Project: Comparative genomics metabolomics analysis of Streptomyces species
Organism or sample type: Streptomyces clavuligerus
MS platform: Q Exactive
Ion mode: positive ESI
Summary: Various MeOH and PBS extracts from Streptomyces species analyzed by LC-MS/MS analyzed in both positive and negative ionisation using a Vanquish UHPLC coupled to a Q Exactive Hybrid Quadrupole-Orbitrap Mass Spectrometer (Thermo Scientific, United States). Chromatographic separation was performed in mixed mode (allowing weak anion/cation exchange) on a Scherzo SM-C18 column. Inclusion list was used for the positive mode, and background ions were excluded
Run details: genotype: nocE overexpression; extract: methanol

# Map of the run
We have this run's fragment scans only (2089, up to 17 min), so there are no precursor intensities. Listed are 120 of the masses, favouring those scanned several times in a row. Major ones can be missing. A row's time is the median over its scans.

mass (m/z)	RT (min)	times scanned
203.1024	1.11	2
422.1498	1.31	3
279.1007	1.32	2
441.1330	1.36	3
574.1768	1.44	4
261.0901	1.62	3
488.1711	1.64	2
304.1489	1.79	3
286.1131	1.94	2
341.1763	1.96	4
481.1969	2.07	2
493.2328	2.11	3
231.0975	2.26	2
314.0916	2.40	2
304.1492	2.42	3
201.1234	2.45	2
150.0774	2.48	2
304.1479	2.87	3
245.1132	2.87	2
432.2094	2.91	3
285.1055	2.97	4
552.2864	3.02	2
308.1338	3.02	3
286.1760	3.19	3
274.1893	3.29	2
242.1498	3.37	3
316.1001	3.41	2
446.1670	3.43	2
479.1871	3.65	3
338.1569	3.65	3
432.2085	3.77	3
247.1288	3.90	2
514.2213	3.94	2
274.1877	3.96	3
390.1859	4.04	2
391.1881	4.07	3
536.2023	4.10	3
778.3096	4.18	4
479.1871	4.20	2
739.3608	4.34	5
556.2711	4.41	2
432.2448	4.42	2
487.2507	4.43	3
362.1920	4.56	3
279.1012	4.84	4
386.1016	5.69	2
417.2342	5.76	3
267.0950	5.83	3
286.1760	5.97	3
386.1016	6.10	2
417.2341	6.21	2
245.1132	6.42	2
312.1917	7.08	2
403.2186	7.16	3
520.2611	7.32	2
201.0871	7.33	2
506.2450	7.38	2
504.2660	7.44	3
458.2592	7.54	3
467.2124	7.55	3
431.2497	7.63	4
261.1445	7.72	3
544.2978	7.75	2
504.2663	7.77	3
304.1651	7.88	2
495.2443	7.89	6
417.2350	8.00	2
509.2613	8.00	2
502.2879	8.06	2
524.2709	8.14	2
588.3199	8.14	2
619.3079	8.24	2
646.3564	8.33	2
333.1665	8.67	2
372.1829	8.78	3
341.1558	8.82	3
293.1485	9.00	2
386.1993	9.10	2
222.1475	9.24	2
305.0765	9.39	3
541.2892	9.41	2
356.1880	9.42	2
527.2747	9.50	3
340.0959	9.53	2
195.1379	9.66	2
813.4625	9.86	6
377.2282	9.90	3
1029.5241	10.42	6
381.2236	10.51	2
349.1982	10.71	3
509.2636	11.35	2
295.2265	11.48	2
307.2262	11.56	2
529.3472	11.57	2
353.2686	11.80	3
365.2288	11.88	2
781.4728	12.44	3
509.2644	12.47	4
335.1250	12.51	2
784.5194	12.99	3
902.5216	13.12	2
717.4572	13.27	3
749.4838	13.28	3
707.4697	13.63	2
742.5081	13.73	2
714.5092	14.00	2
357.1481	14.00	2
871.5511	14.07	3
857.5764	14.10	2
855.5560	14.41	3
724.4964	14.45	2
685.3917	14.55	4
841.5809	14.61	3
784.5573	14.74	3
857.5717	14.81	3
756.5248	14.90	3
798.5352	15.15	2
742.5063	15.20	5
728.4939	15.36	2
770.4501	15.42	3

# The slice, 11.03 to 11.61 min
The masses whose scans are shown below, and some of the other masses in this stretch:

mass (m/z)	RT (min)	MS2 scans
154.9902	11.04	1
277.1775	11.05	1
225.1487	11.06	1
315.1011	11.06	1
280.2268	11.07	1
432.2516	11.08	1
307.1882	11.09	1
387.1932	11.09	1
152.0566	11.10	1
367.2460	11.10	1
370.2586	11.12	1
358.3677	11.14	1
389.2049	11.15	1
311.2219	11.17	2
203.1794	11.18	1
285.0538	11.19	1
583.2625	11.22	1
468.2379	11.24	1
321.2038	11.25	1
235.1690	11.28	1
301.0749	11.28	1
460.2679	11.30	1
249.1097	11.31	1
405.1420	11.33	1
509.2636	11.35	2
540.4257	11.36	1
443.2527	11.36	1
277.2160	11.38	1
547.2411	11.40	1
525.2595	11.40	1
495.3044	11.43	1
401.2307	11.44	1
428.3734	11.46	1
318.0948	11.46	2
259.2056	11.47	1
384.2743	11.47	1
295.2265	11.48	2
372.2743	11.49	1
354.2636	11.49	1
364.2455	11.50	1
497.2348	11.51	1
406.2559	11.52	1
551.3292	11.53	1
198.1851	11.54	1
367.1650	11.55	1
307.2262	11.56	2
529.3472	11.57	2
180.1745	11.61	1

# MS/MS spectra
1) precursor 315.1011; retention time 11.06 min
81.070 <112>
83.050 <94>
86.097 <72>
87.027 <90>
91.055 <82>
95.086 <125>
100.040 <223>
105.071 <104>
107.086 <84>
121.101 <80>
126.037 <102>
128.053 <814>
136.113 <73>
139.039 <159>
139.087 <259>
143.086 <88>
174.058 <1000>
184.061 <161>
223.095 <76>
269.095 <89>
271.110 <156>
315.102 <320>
Ion formula probably C13H19N2O5S+.
Assigned peaks: m/z 315.102 precursor; m/z 184.061 C8H10NO4+; m/z 174.058 C7H12NO2S+; m/z 143.086 C11H11+; m/z 139.087 C7H11N2O+; m/z 139.039 C7H7O3+; m/z 136.113 C9H14N+; m/z 128.053 C6H10NS+; m/z 126.037 C6H8NS+; m/z 121.101 C9H13+; m/z 107.086 C8H11+; m/z 105.071 C8H9+; m/z 100.040 C4H6NO2+; m/z 95.086 C7H11+; m/z 91.055 C7H7+; m/z 87.027 C4H7S+; m/z 86.097 C5H12N+; m/z 83.050 C5H7O+; m/z 81.070 C6H9+

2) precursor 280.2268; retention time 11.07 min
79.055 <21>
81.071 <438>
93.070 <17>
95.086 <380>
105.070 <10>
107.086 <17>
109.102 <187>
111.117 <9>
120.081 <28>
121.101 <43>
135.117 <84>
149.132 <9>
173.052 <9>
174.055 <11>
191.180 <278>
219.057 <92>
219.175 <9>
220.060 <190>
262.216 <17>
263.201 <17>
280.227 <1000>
The ion is C17H30NO2+.
Assigned peaks: m/z 280.227 precursor; m/z 191.180 C14H23+; m/z 135.117 C10H15+; m/z 121.101 C9H13+; m/z 120.081 C8H10N+; m/z 109.102 C8H13+; m/z 95.086 C7H11+; m/z 81.071 C6H9+; m/z 79.055 C6H7+

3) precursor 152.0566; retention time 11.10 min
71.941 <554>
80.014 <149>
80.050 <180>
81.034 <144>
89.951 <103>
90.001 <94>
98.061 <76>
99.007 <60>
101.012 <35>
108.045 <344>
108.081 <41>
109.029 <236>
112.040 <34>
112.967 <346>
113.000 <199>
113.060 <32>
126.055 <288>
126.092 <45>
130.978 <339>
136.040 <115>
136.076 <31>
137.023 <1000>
Ion formula probably C5H6N5O+. This spectrum alone may not be enough to confirm it. Much of the strong signal is not assigned to this ion.

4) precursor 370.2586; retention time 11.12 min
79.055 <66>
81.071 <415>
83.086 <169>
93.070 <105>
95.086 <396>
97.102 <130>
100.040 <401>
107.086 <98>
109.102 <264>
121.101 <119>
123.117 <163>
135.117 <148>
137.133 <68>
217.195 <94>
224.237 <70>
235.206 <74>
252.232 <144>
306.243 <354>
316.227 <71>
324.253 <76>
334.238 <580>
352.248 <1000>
C20H36NO5+; most likely C20H35NO5 as [M+H]+. No structure assigned.
Assigned peaks: m/z 352.248 C20H34NO4+; m/z 334.238 C20H32NO3+; m/z 324.253 C19H34NO3+; m/z 316.227 C20H30NO2+; m/z 306.243 C19H32NO2+; m/z 252.232 C16H30NO+; m/z 235.206 C16H27O+; m/z 224.237 C15H30N+; m/z 217.195 C16H25+; m/z 137.133 C10H17+; m/z 135.117 C10H15+; m/z 123.117 C9H15+; m/z 121.101 C9H13+; m/z 109.102 C8H13+; m/z 107.086 C8H11+; m/z 100.040 C4H6NO2+; m/z 97.102 C7H13+; m/z 95.086 C7H11+; m/z 93.070 C7H9+; m/z 83.086 C6H11+; m/z 81.071 C6H9+; m/z 79.055 C6H7+

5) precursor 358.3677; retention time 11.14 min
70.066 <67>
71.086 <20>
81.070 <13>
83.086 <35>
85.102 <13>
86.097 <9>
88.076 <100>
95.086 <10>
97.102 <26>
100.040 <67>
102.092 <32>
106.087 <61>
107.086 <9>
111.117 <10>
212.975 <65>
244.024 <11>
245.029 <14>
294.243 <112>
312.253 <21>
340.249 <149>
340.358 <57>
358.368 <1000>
C22H48NO2+; most likely C22H47NO2 as [M+H]+. No structure assigned.

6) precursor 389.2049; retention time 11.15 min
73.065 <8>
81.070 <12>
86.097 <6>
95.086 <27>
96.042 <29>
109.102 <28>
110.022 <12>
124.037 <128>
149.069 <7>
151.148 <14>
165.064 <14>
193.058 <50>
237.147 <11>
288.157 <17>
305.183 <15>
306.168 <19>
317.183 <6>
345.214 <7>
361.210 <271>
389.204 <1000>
Ion formula probably C19H30N2NaO5+.
Assigned peaks: m/z 389.204 precursor; m/z 361.210 C18H30N2NaO4+; m/z 306.168 C15H25NNaO4+; m/z 288.157 C15H23NNaO3+; m/z 237.147 C12H22NaO3+; m/z 193.058 C7H10N2NaO3+; m/z 165.064 C6H10N2NaO2+; m/z 151.148 C11H19+; m/z 124.037 C4H7NNaO2+; m/z 110.022 C3H5NNaO2+; m/z 109.102 C8H13+; m/z 96.042 C3H7NNaO+; m/z 95.086 C7H11+; m/z 81.070 C6H9+

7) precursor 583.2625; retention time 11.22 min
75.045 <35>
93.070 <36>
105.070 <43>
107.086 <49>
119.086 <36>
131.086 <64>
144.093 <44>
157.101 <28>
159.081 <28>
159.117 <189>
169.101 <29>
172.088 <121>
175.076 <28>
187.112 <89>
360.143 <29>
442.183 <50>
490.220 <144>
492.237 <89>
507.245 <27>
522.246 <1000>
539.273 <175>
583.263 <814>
[M+Na]+ of Geldanamycin (C29H40N2O9); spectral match. O=C(N)OC1C(C)=CC(C)C(O)C(OC)CC(C)=Cc2c(O)c(cc(O)c2OC)NC(=O)C(C)=CC=CC1OC.
Assigned peaks: m/z 583.263 precursor; m/z 539.273 C28H40N2NaO7+; m/z 522.246 C28H37NNaO7+; m/z 492.237 C27H35NNaO6+; m/z 490.220 C27H33NNaO6+; m/z 442.183 C22H29NNaO7+; m/z 360.143 C17H23NNaO6+; m/z 187.112 C13H15O+; m/z 175.076 C11H11O2+; m/z 172.088 C12H12O+•; m/z 169.101 C13H13+; m/z 159.117 C12H15+; m/z 159.081 C11H11O+; m/z 157.101 C12H13+; m/z 131.086 C10H11+; m/z 119.086 C9H11+; m/z 107.086 C8H11+; m/z 105.070 C8H9+; m/z 93.070 C7H9+; m/z 75.045 C3H7O2+

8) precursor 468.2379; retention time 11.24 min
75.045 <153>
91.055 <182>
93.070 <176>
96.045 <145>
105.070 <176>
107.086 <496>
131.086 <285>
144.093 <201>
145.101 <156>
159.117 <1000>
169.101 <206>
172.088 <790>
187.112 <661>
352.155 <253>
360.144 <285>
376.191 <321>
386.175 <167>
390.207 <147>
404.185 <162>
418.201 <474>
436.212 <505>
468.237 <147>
The ion is C27H34NO6+.
Assigned peaks: m/z 468.237 precursor; m/z 436.212 C26H30NO5+; m/z 418.201 C26H28NO4+; m/z 390.207 C25H28NO3+; m/z 386.175 C25H24NO3+; m/z 376.191 C24H26NO3+; m/z 360.144 C19H22NO6+; m/z 352.155 C21H22NO4+; m/z 187.112 C13H15O+; m/z 172.088 C12H12O+•; m/z 169.101 C13H13+; m/z 159.117 C12H15+; m/z 145.101 C11H13+; m/z 144.093 C11H12+•; m/z 131.086 C10H11+; m/z 107.086 C8H11+; m/z 105.070 C8H9+; m/z 96.045 C5H6NO+; m/z 93.070 C7H9+; m/z 91.055 C7H7+; m/z 75.045 C3H7O2+
Structure candidates for C27H37NO8 [M+H-2H2O]+, most likely first: COC1CCC=C(C)C(=O)NC2=CC(=O)C(=O)C(=C2O)C2OC(C(C)C=C(C)C1O)C(OC)CC2C (0.16); none of these (0.84)

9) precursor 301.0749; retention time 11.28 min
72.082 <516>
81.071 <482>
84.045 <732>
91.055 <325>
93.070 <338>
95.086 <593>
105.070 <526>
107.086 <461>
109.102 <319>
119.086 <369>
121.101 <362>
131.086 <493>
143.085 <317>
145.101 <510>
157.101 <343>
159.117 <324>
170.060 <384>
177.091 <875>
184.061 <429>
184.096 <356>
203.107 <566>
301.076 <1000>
Ion formula probably C18H15NaOP+. This ion alone may not settle the call.

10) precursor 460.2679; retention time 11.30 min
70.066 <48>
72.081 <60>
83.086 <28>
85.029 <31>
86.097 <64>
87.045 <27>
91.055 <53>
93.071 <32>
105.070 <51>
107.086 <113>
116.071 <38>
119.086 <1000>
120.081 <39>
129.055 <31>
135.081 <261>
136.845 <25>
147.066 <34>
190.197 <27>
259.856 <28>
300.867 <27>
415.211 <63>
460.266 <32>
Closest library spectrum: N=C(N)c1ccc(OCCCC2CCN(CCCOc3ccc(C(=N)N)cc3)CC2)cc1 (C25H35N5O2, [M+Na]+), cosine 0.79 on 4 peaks; too weak to name it. Ranked ion formulas (unconfirmed): C26H38NO6+ 0.26. By mass alone: 135.081 C9H11O+, 119.086 C9H11+, 107.086 C8H11+, 105.070 C8H9+, 91.055 C7H7+, 86.097 C5H12N+, 72.081 C4H10N+.

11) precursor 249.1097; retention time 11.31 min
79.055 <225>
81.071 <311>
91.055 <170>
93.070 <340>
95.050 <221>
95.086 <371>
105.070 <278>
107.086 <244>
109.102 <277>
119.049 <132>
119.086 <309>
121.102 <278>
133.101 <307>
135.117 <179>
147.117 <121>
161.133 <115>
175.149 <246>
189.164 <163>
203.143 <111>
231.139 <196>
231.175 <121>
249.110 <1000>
C12H18NaO4+; most likely C12H18O4 as [M+Na]+. No structure assigned.
Assigned peaks: m/z 249.110 precursor; m/z 147.117 C11H15+; m/z 135.117 C10H15+; m/z 133.101 C10H13+; m/z 121.102 C9H13+; m/z 119.086 C9H11+; m/z 119.049 C8H7O+; m/z 109.102 C8H13+; m/z 107.086 C8H11+; m/z 105.070 C8H9+; m/z 95.086 C7H11+; m/z 95.050 C6H7O+; m/z 93.070 C7H9+; m/z 91.055 C7H7+; m/z 81.071 C6H9+; m/z 79.055 C6H7+

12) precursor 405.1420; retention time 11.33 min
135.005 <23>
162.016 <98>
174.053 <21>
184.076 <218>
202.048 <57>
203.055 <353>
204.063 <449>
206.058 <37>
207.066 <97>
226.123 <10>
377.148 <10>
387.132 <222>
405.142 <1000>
Ranked ion formulas (unconfirmed): C21H22N2NaO5+ 0.70. The first would be C21H22N2O5 as [M+Na]+. Assuming C21H22N2NaO5+: assigned product ions: 387.132 C21H20N2NaO4+, 207.066 C11H11O4+, 206.058 C12H9NNaO+, 204.063 C9H11NNaO3+, 202.048 C9H9NNaO3+, 184.076 C12H10NO+, 174.053 C8H9NNaO2+, 162.016 C6H5NNaO3+, 135.005 C5H4NaO3+. Mass differences fit H2O to 387.132.

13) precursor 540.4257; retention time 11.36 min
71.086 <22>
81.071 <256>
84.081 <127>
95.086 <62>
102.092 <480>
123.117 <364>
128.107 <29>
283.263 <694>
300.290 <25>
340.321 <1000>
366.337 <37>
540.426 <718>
The ion is C31H58NO6+. Class: Fatty Acyls.
Assigned peaks: m/z 540.426 precursor; m/z 340.321 C21H42NO2+; m/z 283.263 C18H35O2+; m/z 123.117 C9H15+; m/z 102.092 C5H12NO+; m/z 95.086 C7H11+; m/z 84.081 C5H10N+; m/z 81.071 C6H9+

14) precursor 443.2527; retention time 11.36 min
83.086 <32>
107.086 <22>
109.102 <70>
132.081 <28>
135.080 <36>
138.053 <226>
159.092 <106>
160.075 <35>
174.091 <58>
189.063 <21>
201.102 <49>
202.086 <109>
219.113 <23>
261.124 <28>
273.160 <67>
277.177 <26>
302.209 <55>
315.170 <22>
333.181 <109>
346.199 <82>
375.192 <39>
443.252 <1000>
Ranked ion formulas (unconfirmed): C25H35N2O5+ 0.14. Mass differences fit C5H8 to 375.192. By mass alone: 159.092 C10H11N2+, 135.080 C9H11O+, 132.081 C9H10N+, 109.102 C8H13+, 107.086 C8H11+, 83.086 C6H11+. Often a marker: 159.092 (tryptophan immonium); isomers are possible.

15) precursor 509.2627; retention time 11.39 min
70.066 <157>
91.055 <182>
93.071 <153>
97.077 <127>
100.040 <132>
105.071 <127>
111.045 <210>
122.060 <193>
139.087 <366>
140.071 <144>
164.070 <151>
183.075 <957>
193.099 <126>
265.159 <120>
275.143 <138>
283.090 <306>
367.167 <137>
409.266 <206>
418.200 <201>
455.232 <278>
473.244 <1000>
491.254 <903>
Mass differences fit H2O to 491.254, 2 H2O to 473.244, 3 H2O to 455.232, C3H9NO2 to 418.200. By mass alone: 140.071 C7H10NO2+, 139.087 C7H11N2O+, 122.060 C7H8NO+, 111.045 C6H7O2+, 105.071 C8H9+, 100.040 C4H6NO2+, 93.071 C7H9+, 91.055 C7H7+, 70.066 C4H8N+. Often a marker: 91.055 (benzyl or tropylium), 70.066 (proline immonium); isomers are possible.

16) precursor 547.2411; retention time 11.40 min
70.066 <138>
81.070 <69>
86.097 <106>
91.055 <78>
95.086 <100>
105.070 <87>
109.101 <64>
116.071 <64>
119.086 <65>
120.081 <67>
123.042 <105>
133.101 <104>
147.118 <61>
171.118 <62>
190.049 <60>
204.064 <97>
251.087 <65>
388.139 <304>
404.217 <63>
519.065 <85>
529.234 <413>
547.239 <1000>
By mass alone: 133.101 C10H13+, 120.081 C8H10N+, 119.086 C9H11+, 116.071 C5H10NO2+, 109.101 C8H13+, 105.070 C8H9+, 95.086 C7H11+, 91.055 C7H7+, 86.097 C5H12N+, 81.070 C6H9+, 70.066 C4H8N+. Often a marker: 120.081 (phenylalanine immonium), 91.055 (benzyl or tropylium), 86.097 (leucine or isoleucine immonium); isomers are possible.

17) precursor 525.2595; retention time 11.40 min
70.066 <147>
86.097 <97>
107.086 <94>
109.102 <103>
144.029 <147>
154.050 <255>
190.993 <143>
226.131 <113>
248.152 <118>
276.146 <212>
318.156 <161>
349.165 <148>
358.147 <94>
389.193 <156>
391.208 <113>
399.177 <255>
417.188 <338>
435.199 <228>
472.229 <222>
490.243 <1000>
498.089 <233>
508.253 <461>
By mass alone: 154.050 C7H8NO3+, 109.102 C8H13+, 107.086 C8H11+, 86.097 C5H12N+.

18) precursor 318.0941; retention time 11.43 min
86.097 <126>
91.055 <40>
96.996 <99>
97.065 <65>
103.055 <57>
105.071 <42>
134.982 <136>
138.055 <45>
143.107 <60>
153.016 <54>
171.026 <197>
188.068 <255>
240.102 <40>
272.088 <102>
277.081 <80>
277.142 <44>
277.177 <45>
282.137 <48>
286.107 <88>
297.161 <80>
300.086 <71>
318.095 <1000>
C14H17NNaO6+; most likely C14H17NO6 as [M+Na]+. No structure assigned. A better scan would help confirm this.
Assigned peaks: m/z 318.095 precursor; m/z 188.068 C9H11NNaO2+; m/z 171.026 C5H8NaO5+; m/z 153.016 C5H6NaO4+; m/z 143.107 C8H15O2+; m/z 138.055 C7H8NO2+; m/z 105.071 C8H9+; m/z 103.055 C8H7+; m/z 97.065 C6H9O+; m/z 91.055 C7H7+; m/z 86.097 C5H12N+

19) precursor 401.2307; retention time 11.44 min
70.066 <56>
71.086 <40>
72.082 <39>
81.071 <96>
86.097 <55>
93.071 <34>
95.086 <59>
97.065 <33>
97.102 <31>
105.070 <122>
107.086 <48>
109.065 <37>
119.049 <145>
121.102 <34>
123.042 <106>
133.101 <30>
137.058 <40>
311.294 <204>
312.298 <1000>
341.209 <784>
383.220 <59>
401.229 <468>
By mass alone: 105.070 C8H9+, 86.097 C5H12N+.

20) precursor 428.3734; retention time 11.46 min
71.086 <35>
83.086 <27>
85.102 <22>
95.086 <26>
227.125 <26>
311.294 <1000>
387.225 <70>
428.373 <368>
The ion is C25H50NO4+.
Assigned peaks: m/z 428.373 precursor; m/z 311.294 C20H39O2+

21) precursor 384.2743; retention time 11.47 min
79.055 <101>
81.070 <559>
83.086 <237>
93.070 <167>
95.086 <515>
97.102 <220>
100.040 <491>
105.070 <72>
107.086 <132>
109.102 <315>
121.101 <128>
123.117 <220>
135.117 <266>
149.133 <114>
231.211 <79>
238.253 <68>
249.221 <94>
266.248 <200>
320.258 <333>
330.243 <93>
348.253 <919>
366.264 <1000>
The ion is C21H38NO5+.
Assigned peaks: m/z 366.264 C21H36NO4+; m/z 348.253 C21H34NO3+; m/z 330.243 C21H32NO2+; m/z 320.258 C20H34NO2+; m/z 266.248 C17H32NO+; m/z 249.221 C17H29O+; m/z 238.253 C16H32N+; m/z 231.211 C17H27+; m/z 149.133 C11H17+; m/z 135.117 C10H15+; m/z 123.117 C9H15+; m/z 121.101 C9H13+; m/z 109.102 C8H13+; m/z 107.086 C8H11+; m/z 105.070 C8H9+; m/z 100.040 C4H6NO2+; m/z 97.102 C7H13+; m/z 95.086 C7H11+; m/z 93.070 C7H9+; m/z 83.086 C6H11+; m/z 81.070 C6H9+; m/z 79.055 C6H7+

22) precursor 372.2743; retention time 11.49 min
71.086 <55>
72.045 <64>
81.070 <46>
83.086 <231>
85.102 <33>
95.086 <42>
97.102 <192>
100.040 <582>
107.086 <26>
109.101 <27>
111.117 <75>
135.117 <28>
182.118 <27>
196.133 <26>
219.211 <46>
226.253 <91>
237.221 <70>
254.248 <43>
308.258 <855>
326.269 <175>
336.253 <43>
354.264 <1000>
C20H38NO5+; most likely C20H37NO5 as [M+H]+. No structure assigned.
Assigned peaks: m/z 354.264 C20H36NO4+; m/z 336.253 C20H34NO3+; m/z 326.269 C19H36NO3+; m/z 308.258 C19H34NO2+; m/z 254.248 C16H32NO+; m/z 237.221 C16H29O+; m/z 226.253 C15H32N+; m/z 219.211 C16H27+; m/z 111.117 C8H15+; m/z 100.040 C4H6NO2+; m/z 97.102 C7H13+; m/z 95.086 C7H11+; m/z 83.086 C6H11+; m/z 81.070 C6H9+; m/z 72.045 C3H6NO+; m/z 71.086 C5H11+
Structure candidates for C20H37NO5 [M+H]+, most likely first: CCCCCCCCCCCCCCC(NC(=O)CCC(=O)O)C(=O)O (in silico) (0.18); none of these (0.82)

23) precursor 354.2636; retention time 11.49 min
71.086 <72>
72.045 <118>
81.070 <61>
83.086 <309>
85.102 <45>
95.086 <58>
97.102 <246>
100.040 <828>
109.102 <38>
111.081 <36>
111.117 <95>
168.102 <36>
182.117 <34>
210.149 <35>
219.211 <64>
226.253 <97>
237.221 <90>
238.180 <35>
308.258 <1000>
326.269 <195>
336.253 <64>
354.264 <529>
Elutes with scan 22, and together they fit one molecule, C20H37NO5, as [M+H]+ there and [M+H-H2O]+ here. The ion is then C20H36NO4+.
Assigned peaks: m/z 354.264 precursor; m/z 336.253 C20H34NO3+; m/z 326.269 C19H36NO3+; m/z 308.258 C19H34NO2+; m/z 237.221 C16H29O+; m/z 226.253 C15H32N+; m/z 219.211 C16H27+; m/z 111.117 C8H15+; m/z 100.040 C4H6NO2+; m/z 97.102 C7H13+; m/z 95.086 C7H11+; m/z 85.102 C6H13+; m/z 83.086 C6H11+; m/z 81.070 C6H9+; m/z 72.045 C3H6NO+; m/z 71.086 C5H11+

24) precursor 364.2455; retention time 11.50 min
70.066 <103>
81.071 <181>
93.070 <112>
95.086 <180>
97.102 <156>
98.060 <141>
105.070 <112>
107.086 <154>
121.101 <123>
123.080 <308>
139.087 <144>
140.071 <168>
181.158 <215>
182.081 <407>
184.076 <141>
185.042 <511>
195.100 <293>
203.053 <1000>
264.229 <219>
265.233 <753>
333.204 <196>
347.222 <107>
Ion formula probably C19H35NNaO4+. This ion alone may not settle the call.

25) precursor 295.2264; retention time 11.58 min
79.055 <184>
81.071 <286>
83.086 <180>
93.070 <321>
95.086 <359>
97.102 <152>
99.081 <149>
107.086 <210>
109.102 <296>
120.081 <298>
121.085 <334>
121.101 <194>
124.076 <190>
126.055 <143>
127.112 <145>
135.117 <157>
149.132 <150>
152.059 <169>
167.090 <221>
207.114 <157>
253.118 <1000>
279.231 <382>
By mass alone: 149.132 C11H17+, 135.117 C10H15+, 127.112 C8H15O+, 121.101 C9H13+, 109.102 C8H13+, 107.086 C8H11+, 99.081 C6H11O+, 97.102 C7H13+, 95.086 C7H11+, 93.070 C7H9+, 83.086 C6H11+, 81.071 C6H9+, 79.055 C6H7+.

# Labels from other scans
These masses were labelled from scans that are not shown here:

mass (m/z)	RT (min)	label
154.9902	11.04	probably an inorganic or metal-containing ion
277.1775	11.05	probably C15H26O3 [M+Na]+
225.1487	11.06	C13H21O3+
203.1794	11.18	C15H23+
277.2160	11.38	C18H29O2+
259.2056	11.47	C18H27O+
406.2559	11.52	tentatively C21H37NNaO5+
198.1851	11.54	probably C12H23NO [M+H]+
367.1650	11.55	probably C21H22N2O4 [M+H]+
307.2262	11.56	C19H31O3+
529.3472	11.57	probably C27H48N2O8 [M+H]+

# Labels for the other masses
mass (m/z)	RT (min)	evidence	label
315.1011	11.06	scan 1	tentatively C13H19N2O5S+
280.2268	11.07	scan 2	C17H30NO2+
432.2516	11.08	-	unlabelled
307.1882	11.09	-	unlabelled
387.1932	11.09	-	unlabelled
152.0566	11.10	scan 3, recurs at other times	tentatively C5H6N5O+ (the spectrum may be mixed) (perhaps background, or a peak's tail)
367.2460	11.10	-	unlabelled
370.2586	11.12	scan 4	probably C20H35NO5 [M+H]+
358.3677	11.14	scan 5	probably C22H47NO2 [M+H]+
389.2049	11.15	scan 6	tentatively C19H30N2NaO5+
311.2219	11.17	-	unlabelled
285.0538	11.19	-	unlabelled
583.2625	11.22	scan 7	putatively Geldanamycin, C29H40N2O9 [M+Na]+
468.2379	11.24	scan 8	C27H34NO6+
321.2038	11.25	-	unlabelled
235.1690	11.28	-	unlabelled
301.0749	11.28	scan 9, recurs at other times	tentatively C18H15NaOP+ (perhaps background, or a peak's tail)
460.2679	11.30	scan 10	unlabelled
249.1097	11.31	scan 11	probably C12H18O4 [M+Na]+
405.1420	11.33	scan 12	unlabelled
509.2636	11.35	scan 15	unlabelled
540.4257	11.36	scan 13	C31H58NO6+
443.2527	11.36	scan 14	unlabelled
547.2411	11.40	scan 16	unlabelled
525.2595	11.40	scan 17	unlabelled
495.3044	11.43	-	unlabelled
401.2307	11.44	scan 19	unlabelled
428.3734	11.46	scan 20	C25H50NO4+
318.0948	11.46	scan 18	probably C14H17NO6 [M+Na]+
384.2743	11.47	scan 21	C21H38NO5+
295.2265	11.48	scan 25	unlabelled
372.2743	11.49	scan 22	probably C20H37NO5 [M+H]+
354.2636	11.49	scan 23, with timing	probably [M+H-H2O]+ of the molecule that gives 372.2743 (C20H37NO5)
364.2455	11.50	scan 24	tentatively C19H35NNaO4+
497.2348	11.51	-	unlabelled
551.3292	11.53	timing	probably [M+Na]+ of the molecule that gives 529.3472 (C27H48N2O8)
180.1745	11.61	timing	probably [M+H-H2O]+ of the molecule that gives 198.1851 (C12H23NO)

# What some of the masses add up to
- At 11.49 min, 2 masses probably come from one molecule, C20H37NO5: 372.2743 [M+H]+ and 354.2636 [M+H-H2O]+.
- At 11.54 min, 2 masses probably come from one molecule, C12H23NO: 198.1851 [M+H]+ and 180.1745 [M+H-H2O]+.
- At 11.57 min, 2 masses probably come from one molecule, C27H48N2O8: 529.3472 [M+H]+ and 551.3292 [M+Na]+.